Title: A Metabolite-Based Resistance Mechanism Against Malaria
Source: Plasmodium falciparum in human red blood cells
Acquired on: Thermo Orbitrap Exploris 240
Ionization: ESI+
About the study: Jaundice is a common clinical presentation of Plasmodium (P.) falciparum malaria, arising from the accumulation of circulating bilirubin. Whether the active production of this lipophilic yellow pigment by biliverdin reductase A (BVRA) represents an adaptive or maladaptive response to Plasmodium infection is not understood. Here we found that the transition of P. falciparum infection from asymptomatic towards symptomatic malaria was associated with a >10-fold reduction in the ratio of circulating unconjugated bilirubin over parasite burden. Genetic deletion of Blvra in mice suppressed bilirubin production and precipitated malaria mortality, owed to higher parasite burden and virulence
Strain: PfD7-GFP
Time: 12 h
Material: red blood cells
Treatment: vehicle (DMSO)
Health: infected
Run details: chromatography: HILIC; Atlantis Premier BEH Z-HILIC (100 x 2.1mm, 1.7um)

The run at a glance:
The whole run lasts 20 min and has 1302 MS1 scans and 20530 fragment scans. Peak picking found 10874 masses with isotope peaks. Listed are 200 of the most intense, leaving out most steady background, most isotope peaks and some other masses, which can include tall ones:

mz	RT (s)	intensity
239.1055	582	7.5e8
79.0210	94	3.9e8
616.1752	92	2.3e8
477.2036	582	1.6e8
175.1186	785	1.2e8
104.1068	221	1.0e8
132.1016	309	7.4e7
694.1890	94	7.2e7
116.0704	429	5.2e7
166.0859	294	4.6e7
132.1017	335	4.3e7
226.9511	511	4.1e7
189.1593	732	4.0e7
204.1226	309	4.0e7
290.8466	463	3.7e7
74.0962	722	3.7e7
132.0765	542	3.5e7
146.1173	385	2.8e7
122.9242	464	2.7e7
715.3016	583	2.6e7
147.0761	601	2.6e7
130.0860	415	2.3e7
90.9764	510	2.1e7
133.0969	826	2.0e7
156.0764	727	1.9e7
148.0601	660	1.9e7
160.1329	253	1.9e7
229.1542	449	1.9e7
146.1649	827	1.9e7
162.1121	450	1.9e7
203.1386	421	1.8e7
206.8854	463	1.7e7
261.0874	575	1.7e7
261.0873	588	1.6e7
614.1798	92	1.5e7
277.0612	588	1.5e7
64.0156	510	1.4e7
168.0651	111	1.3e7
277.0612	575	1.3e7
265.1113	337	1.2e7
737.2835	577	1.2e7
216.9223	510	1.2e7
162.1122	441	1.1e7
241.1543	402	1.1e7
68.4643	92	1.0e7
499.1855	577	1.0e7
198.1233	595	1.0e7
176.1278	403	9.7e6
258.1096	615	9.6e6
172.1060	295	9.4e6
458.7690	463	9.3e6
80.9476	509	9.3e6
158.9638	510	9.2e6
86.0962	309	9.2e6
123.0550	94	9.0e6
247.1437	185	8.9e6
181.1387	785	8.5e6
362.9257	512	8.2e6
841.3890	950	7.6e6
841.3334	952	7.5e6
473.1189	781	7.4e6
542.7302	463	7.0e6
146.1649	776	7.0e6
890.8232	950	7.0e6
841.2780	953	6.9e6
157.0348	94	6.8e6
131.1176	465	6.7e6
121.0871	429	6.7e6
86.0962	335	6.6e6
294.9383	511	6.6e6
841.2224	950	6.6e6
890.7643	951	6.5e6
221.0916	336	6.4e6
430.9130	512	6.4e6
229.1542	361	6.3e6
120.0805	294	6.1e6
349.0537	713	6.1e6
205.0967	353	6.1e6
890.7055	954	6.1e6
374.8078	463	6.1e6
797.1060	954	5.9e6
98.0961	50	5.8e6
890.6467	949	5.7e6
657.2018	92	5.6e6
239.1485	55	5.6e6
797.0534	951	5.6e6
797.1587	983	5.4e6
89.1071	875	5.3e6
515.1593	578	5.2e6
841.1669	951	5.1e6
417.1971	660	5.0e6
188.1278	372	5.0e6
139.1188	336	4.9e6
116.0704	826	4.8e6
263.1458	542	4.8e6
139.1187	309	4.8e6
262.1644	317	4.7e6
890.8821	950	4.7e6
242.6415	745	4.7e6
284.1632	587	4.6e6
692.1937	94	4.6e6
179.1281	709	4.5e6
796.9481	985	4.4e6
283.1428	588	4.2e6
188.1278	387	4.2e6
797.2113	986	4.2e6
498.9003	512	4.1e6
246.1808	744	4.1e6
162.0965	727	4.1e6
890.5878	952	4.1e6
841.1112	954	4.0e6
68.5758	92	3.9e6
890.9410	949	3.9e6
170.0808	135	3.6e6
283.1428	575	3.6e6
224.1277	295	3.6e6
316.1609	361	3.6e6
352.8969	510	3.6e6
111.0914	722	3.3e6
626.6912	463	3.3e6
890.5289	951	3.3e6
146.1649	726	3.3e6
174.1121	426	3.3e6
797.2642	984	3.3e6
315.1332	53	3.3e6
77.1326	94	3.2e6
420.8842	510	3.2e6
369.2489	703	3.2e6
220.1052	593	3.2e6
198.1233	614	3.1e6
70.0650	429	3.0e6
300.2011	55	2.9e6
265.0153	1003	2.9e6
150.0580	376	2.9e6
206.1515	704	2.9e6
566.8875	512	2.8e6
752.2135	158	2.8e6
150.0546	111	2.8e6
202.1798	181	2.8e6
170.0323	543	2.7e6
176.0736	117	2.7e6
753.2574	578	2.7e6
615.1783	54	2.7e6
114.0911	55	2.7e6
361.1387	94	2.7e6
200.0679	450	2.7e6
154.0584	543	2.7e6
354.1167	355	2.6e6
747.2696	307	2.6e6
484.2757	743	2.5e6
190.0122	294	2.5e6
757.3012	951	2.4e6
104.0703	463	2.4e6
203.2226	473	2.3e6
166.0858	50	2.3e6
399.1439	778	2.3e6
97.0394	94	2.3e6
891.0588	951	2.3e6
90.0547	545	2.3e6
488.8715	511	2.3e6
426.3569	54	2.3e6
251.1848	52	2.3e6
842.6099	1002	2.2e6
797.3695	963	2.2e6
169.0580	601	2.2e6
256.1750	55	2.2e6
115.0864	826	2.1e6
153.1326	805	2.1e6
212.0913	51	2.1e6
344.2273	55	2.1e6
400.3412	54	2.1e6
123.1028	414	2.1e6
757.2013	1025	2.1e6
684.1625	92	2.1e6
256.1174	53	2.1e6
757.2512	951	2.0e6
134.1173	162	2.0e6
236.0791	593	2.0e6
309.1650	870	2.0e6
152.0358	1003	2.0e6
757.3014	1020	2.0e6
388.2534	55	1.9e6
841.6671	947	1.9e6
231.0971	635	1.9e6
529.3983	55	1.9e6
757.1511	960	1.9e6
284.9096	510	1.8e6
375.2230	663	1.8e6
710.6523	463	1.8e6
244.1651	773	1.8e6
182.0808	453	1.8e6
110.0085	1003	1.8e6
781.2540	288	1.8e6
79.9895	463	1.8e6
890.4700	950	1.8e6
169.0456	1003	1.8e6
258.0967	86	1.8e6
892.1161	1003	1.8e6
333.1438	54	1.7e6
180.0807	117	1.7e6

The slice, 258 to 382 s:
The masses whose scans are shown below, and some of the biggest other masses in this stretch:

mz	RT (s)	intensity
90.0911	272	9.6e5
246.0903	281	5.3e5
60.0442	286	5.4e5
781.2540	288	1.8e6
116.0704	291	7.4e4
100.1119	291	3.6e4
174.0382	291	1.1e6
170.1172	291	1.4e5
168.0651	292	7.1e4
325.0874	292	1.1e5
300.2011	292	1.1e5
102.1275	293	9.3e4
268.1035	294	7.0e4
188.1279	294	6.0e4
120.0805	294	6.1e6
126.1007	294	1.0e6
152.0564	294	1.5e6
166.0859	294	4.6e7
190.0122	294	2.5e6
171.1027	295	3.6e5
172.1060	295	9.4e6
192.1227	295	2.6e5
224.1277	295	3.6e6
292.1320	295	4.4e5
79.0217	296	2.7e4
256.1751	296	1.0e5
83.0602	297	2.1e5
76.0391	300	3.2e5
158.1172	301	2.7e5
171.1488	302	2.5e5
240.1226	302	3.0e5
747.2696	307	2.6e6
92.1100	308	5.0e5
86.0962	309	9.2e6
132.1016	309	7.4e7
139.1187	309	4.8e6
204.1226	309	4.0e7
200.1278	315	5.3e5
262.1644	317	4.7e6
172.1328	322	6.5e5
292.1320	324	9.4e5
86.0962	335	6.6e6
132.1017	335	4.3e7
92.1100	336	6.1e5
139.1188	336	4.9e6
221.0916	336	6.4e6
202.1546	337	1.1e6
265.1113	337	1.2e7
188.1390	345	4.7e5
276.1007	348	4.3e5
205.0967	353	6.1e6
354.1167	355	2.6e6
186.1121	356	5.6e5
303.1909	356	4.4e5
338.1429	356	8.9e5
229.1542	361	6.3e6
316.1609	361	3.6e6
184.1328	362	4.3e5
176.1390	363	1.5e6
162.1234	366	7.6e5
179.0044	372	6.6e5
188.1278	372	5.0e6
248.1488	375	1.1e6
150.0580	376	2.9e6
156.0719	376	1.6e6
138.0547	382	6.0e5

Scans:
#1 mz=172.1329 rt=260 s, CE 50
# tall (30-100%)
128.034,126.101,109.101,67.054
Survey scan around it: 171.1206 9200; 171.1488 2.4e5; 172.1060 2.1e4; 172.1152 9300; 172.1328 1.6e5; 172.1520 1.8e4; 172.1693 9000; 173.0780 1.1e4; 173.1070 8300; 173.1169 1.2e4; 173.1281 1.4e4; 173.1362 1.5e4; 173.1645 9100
Composition C9H18NO2+; not identified further.
Peak formulas, by exact mass: m/z 109.101 C8H13+ loss of CH5NO2; m/z 67.054 C5H7+ loss of C4H11NO2

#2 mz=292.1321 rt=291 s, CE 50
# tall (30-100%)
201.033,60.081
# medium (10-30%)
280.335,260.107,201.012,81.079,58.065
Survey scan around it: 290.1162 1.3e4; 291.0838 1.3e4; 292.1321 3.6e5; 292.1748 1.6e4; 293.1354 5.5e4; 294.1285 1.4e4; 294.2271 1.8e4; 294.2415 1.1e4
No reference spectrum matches. Ranked ion formulas (unconfirmed): C19H18NO2+, score 0.27. Precursor loses CH4O to 260.107. Fragments with one fitting formula: 60.081 C3H10N+, 58.065 C3H8N+.

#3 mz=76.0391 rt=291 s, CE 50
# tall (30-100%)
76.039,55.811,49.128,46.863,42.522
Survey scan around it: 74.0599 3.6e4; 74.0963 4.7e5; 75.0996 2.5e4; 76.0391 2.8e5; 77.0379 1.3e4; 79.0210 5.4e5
Composition C2H6NO2+; not identified further. This scan alone may not settle the call. Much of the strong signal is not assigned to this ion.

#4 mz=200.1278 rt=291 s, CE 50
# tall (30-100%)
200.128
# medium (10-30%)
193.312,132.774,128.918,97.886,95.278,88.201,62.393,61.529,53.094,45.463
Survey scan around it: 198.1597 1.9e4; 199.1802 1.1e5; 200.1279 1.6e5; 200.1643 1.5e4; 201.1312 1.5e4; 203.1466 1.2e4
Composition C10H18NO3+; not identified further. This scan alone may not settle the call. Much of the strong signal is not assigned to this ion.

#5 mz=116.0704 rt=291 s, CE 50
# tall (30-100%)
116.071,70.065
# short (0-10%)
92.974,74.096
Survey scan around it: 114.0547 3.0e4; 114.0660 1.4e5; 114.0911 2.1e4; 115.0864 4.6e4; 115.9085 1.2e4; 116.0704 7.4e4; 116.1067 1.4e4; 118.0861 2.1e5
C5H10NO2+; most likely C5H9NO2 as [M+H]+. No structure assigned.
Ranked candidates for C5H9NO2 [M+H]+: Proline, O=C(O)C1CCCN1 (37%); not listed (63%)
Peak formulas, by exact mass: m/z 116.071 precursor; m/z 70.065 C4H8N+ loss of CH2O2

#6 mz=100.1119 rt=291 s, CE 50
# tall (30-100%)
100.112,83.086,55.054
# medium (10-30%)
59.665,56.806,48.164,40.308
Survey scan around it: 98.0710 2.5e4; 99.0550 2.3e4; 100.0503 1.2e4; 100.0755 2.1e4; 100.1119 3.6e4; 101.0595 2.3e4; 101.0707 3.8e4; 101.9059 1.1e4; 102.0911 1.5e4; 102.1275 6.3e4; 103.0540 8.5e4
Composition C6H14N+; not identified further.

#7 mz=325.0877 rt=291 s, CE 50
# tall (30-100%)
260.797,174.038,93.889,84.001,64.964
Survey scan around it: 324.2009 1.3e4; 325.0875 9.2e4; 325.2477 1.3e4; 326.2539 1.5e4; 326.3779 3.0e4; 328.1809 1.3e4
Composition C10H10N10NaO2+; not identified further. Another ion of the same compound would help confirm this. Much of the strong signal is not assigned to this ion.

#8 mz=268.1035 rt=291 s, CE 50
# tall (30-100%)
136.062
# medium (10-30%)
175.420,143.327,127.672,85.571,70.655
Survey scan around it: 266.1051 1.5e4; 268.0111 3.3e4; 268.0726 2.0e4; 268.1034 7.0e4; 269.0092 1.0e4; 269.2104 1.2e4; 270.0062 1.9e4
Composition C10H14N5O4+; not identified further. This scan alone may not settle the call. Much of the strong signal is not assigned to this ion.

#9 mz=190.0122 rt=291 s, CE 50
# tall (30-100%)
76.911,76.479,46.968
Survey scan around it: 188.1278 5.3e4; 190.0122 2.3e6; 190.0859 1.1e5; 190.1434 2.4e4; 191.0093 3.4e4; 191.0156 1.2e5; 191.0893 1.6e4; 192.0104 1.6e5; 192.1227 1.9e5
Composition C5H5KN5O+; not identified further. Another ion of the same compound would help confirm this. Much of the strong signal is not assigned to this ion.

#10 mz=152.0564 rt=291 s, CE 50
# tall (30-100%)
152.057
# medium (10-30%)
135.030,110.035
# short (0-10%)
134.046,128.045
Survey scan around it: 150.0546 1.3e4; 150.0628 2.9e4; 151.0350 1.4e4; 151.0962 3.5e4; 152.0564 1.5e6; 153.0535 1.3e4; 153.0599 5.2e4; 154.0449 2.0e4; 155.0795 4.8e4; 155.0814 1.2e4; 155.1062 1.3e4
Comes out with scan 9, and together they fit one molecule, C5H5N5O, as [M+K]+ there and [M+H]+ here. Putatively guanine (C5H5N5O, [M+H]+): Nc1nc(O)c2[nH]cnc2n1 A positional isomer or stereoisomer could give the same spectrum.
Peak formulas, by exact mass: m/z 152.057 precursor; m/z 135.030 C5H3N4O+ loss of NH3; m/z 134.046 C5H4N5+ loss of H2O; m/z 110.035 C4H4N3O+ loss of CH2N2

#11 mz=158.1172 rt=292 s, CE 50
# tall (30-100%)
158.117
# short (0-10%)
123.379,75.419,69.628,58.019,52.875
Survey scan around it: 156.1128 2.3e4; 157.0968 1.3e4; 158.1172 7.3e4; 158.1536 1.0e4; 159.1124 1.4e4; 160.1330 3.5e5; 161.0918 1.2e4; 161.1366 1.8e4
Composition C8H16NO2+; not identified further. This scan alone may not settle the call.

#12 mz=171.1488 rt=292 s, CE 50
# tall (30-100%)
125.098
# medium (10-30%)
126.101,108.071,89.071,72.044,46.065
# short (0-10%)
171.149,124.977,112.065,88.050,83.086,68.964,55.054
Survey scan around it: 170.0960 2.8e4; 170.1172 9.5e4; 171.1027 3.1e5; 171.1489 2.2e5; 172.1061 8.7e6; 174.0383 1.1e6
Composition C9H19N2O+; not identified further. This scan alone may not settle the call. The spectrum may be mixed.

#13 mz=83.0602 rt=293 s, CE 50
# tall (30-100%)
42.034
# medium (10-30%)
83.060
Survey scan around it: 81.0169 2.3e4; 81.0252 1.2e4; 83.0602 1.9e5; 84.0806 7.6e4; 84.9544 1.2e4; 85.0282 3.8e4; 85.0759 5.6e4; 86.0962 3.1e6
Composition C4H7N2+; not identified further. This scan alone may not settle the call.
Peak formulas, by exact mass: m/z 83.060 precursor; m/z 42.034 C2H4N+ loss of C2H3N

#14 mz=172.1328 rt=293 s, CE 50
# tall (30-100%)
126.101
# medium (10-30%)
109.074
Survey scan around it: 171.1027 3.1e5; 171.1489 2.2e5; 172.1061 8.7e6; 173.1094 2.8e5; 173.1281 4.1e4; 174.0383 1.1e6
Composition C9H18NO2+; not identified further. This scan alone may not settle the call. Much of the strong signal is not assigned to this ion. The spectrum may be mixed.

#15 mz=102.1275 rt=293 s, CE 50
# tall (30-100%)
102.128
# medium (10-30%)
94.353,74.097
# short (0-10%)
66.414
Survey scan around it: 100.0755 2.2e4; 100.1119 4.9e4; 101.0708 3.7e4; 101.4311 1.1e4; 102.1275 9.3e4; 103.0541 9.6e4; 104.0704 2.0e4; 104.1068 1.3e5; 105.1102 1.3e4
Composition C6H16N+; not identified further. This scan alone may not settle the call.

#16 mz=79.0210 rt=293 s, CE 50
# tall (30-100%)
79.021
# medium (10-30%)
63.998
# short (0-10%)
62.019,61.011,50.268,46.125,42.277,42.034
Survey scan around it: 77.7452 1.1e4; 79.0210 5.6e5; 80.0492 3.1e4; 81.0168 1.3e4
[M+H]+ of C2H6OS, probably Dimethyl sulfoxide, C[S+](C)[O-].
Ranked candidates for C2H6OS [M+H]+: Dimethyl sulfoxide, C[S+](C)[O-] (90%); not listed (10%)
Peak formulas, by exact mass: m/z 79.021 precursor; m/z 61.011 C2H5S+ loss of H2O

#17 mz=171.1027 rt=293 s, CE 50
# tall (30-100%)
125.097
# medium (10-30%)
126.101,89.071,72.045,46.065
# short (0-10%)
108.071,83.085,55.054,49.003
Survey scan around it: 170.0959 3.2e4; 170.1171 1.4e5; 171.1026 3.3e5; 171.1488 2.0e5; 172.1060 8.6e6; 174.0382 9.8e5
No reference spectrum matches. No formula scored well. Precursor loses CH2O2 to 125.097. Fragments with one fitting formula: 83.085 C6H11+, 55.054 C4H7+.

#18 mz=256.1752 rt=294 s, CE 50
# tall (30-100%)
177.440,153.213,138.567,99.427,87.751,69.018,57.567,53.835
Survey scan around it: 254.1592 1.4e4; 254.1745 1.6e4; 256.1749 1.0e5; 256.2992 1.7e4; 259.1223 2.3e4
Tentative composition C10H26NO6+. This scan alone may not settle the call. Much of the strong signal is not assigned to this ion.

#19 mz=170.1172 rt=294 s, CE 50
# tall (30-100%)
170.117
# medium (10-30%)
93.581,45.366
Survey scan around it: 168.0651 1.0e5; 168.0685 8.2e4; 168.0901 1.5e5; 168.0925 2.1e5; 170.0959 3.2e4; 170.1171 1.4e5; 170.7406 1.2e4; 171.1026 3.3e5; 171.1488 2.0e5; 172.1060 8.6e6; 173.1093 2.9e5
Composition C9H16NO2+; not identified further. This scan alone may not settle the call.

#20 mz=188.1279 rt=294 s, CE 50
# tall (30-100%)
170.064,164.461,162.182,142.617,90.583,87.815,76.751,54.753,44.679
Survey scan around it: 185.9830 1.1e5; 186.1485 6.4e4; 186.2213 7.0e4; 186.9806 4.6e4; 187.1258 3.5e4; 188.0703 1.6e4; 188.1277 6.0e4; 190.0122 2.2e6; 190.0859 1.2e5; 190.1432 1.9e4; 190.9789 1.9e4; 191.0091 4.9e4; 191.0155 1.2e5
Composition C9H18NO3+; not identified further. This scan alone may not settle the call. Much of the strong signal is not assigned to this ion.

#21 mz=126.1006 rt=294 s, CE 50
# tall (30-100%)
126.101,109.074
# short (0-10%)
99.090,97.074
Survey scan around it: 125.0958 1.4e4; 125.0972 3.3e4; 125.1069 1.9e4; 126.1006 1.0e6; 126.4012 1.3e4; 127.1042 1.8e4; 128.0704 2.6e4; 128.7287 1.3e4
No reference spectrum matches. No formula scored well. Precursor loses NH3 to 109.074, HCN to 99.090.

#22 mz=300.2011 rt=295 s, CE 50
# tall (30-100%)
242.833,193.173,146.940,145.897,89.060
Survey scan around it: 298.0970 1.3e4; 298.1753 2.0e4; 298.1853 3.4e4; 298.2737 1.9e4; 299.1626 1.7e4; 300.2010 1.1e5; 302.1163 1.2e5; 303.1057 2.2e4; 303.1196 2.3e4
Tentative composition C12H30NO7+. Another ion of the same compound would help confirm this. Much of the strong signal is not assigned to this ion.

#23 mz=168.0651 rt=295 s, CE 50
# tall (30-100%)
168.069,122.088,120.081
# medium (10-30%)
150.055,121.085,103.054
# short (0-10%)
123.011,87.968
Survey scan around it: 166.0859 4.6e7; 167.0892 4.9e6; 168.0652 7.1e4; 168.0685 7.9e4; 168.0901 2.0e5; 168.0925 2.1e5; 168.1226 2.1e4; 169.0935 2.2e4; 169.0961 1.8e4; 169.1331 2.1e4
Tentative composition C8H10NO3+. The spectrum may be mixed.

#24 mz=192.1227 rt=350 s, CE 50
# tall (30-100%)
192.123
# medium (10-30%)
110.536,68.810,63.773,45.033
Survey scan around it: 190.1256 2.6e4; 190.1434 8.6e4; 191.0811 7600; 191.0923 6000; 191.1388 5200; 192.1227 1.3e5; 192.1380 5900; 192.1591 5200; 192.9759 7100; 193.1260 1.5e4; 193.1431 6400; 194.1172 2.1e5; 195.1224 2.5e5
Composition C8H18NO4+; not identified further. This scan alone may not settle the call.

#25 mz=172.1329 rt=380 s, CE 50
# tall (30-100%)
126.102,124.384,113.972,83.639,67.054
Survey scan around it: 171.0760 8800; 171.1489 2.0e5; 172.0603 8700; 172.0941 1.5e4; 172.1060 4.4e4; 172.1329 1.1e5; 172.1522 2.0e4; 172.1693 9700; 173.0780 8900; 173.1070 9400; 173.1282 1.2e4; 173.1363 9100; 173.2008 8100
Composition C9H18NO2+; not identified further. Much of the strong signal is not assigned to this ion.

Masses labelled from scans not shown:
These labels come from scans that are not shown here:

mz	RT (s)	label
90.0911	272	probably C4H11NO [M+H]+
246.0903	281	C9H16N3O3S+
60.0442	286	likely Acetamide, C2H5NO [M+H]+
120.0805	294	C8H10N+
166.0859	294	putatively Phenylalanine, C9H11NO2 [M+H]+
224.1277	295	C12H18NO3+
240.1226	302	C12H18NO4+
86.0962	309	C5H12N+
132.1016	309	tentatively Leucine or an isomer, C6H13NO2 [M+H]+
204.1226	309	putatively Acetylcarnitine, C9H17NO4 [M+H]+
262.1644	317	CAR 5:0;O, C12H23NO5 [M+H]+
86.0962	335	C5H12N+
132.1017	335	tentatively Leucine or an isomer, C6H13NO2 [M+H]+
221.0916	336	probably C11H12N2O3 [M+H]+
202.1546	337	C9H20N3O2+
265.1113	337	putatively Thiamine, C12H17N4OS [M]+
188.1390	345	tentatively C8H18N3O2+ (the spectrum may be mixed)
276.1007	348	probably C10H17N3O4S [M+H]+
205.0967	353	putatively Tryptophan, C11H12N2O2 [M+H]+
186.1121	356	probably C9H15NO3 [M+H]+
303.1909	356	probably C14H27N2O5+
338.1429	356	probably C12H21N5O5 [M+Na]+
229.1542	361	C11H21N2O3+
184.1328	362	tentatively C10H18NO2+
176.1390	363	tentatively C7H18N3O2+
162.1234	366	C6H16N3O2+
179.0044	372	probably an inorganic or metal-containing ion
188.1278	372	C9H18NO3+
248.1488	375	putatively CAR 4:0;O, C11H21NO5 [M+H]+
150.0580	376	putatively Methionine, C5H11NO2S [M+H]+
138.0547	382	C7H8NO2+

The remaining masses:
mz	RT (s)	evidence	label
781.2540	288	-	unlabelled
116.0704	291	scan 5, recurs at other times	probably C5H9NO2 [M+H]+ (perhaps background, or a peak's tail)
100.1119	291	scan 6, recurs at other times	probably C6H14N+ (perhaps background, or a peak's tail)
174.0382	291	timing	probably [M+Na]+ of the molecule that gives 152.0564 (putatively guanine)
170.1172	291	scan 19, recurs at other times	probably C9H16NO2+ (perhaps background, or a peak's tail)
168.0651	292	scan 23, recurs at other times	tentatively C8H10NO3+ (the spectrum may be mixed) (perhaps background, or a peak's tail)
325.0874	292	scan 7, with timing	probably [2M+Na]+ of the molecule that gives 152.0564 (putatively guanine)
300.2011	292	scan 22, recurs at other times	tentatively C12H30NO7+ (the spectrum may be mixed) (perhaps background, or a peak's tail)
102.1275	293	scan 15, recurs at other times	probably C6H16N+ (perhaps background, or a peak's tail)
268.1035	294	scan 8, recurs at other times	probably C10H14N5O4+ (the spectrum may be mixed) (perhaps background, or a peak's tail)
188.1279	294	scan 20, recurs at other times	probably C9H18NO3+ (the spectrum may be mixed) (perhaps background, or a peak's tail)
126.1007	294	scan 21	unlabelled
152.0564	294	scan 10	putatively guanine, C5H5N5O [M+H]+
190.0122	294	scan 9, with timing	probably [M+K]+ of the molecule that gives 152.0564 (putatively guanine)
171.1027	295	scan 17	unlabelled
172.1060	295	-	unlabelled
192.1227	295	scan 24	probably C8H18NO4+
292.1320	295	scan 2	unlabelled
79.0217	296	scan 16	likely Dimethyl sulfoxide, C2H6OS [M+H]+, usually a lab contaminant
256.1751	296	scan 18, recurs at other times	tentatively C10H26NO6+ (the spectrum may be mixed) (perhaps background, or a peak's tail)
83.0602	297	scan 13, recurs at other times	probably C4H7N2+ (perhaps background, or a peak's tail)
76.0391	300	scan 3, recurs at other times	probably C2H6NO2+ (the spectrum may be mixed) (perhaps background, or a peak's tail)
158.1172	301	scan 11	probably C8H16NO2+
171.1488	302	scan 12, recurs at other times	probably C9H19N2O+ (the spectrum may be mixed) (perhaps background, or a peak's tail)
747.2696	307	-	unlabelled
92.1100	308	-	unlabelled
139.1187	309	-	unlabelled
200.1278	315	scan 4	probably C10H18NO3+ (the spectrum may be mixed)
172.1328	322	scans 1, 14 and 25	C9H18NO2+
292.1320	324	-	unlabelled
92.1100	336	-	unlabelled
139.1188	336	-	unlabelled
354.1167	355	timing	probably [M+K]+ of the molecule that gives 338.1429 (C12H21N5O5)
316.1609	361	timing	probably [M+H]+ of the molecule that gives 338.1429 (C12H21N5O5)
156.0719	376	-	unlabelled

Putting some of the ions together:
- At 294 s, 4 masses probably come from one molecule, putatively guanine (C5H5N5O): 152.0564 [M+H]+, 174.0382 [M+Na]+, 190.0122 [M+K]+ and 325.0874 [2M+Na]+.
- At 356 s, 3 masses probably come from one molecule, C12H21N5O5: 338.1429 [M+Na]+, 316.1609 [M+H]+ and 354.1167 [M+K]+.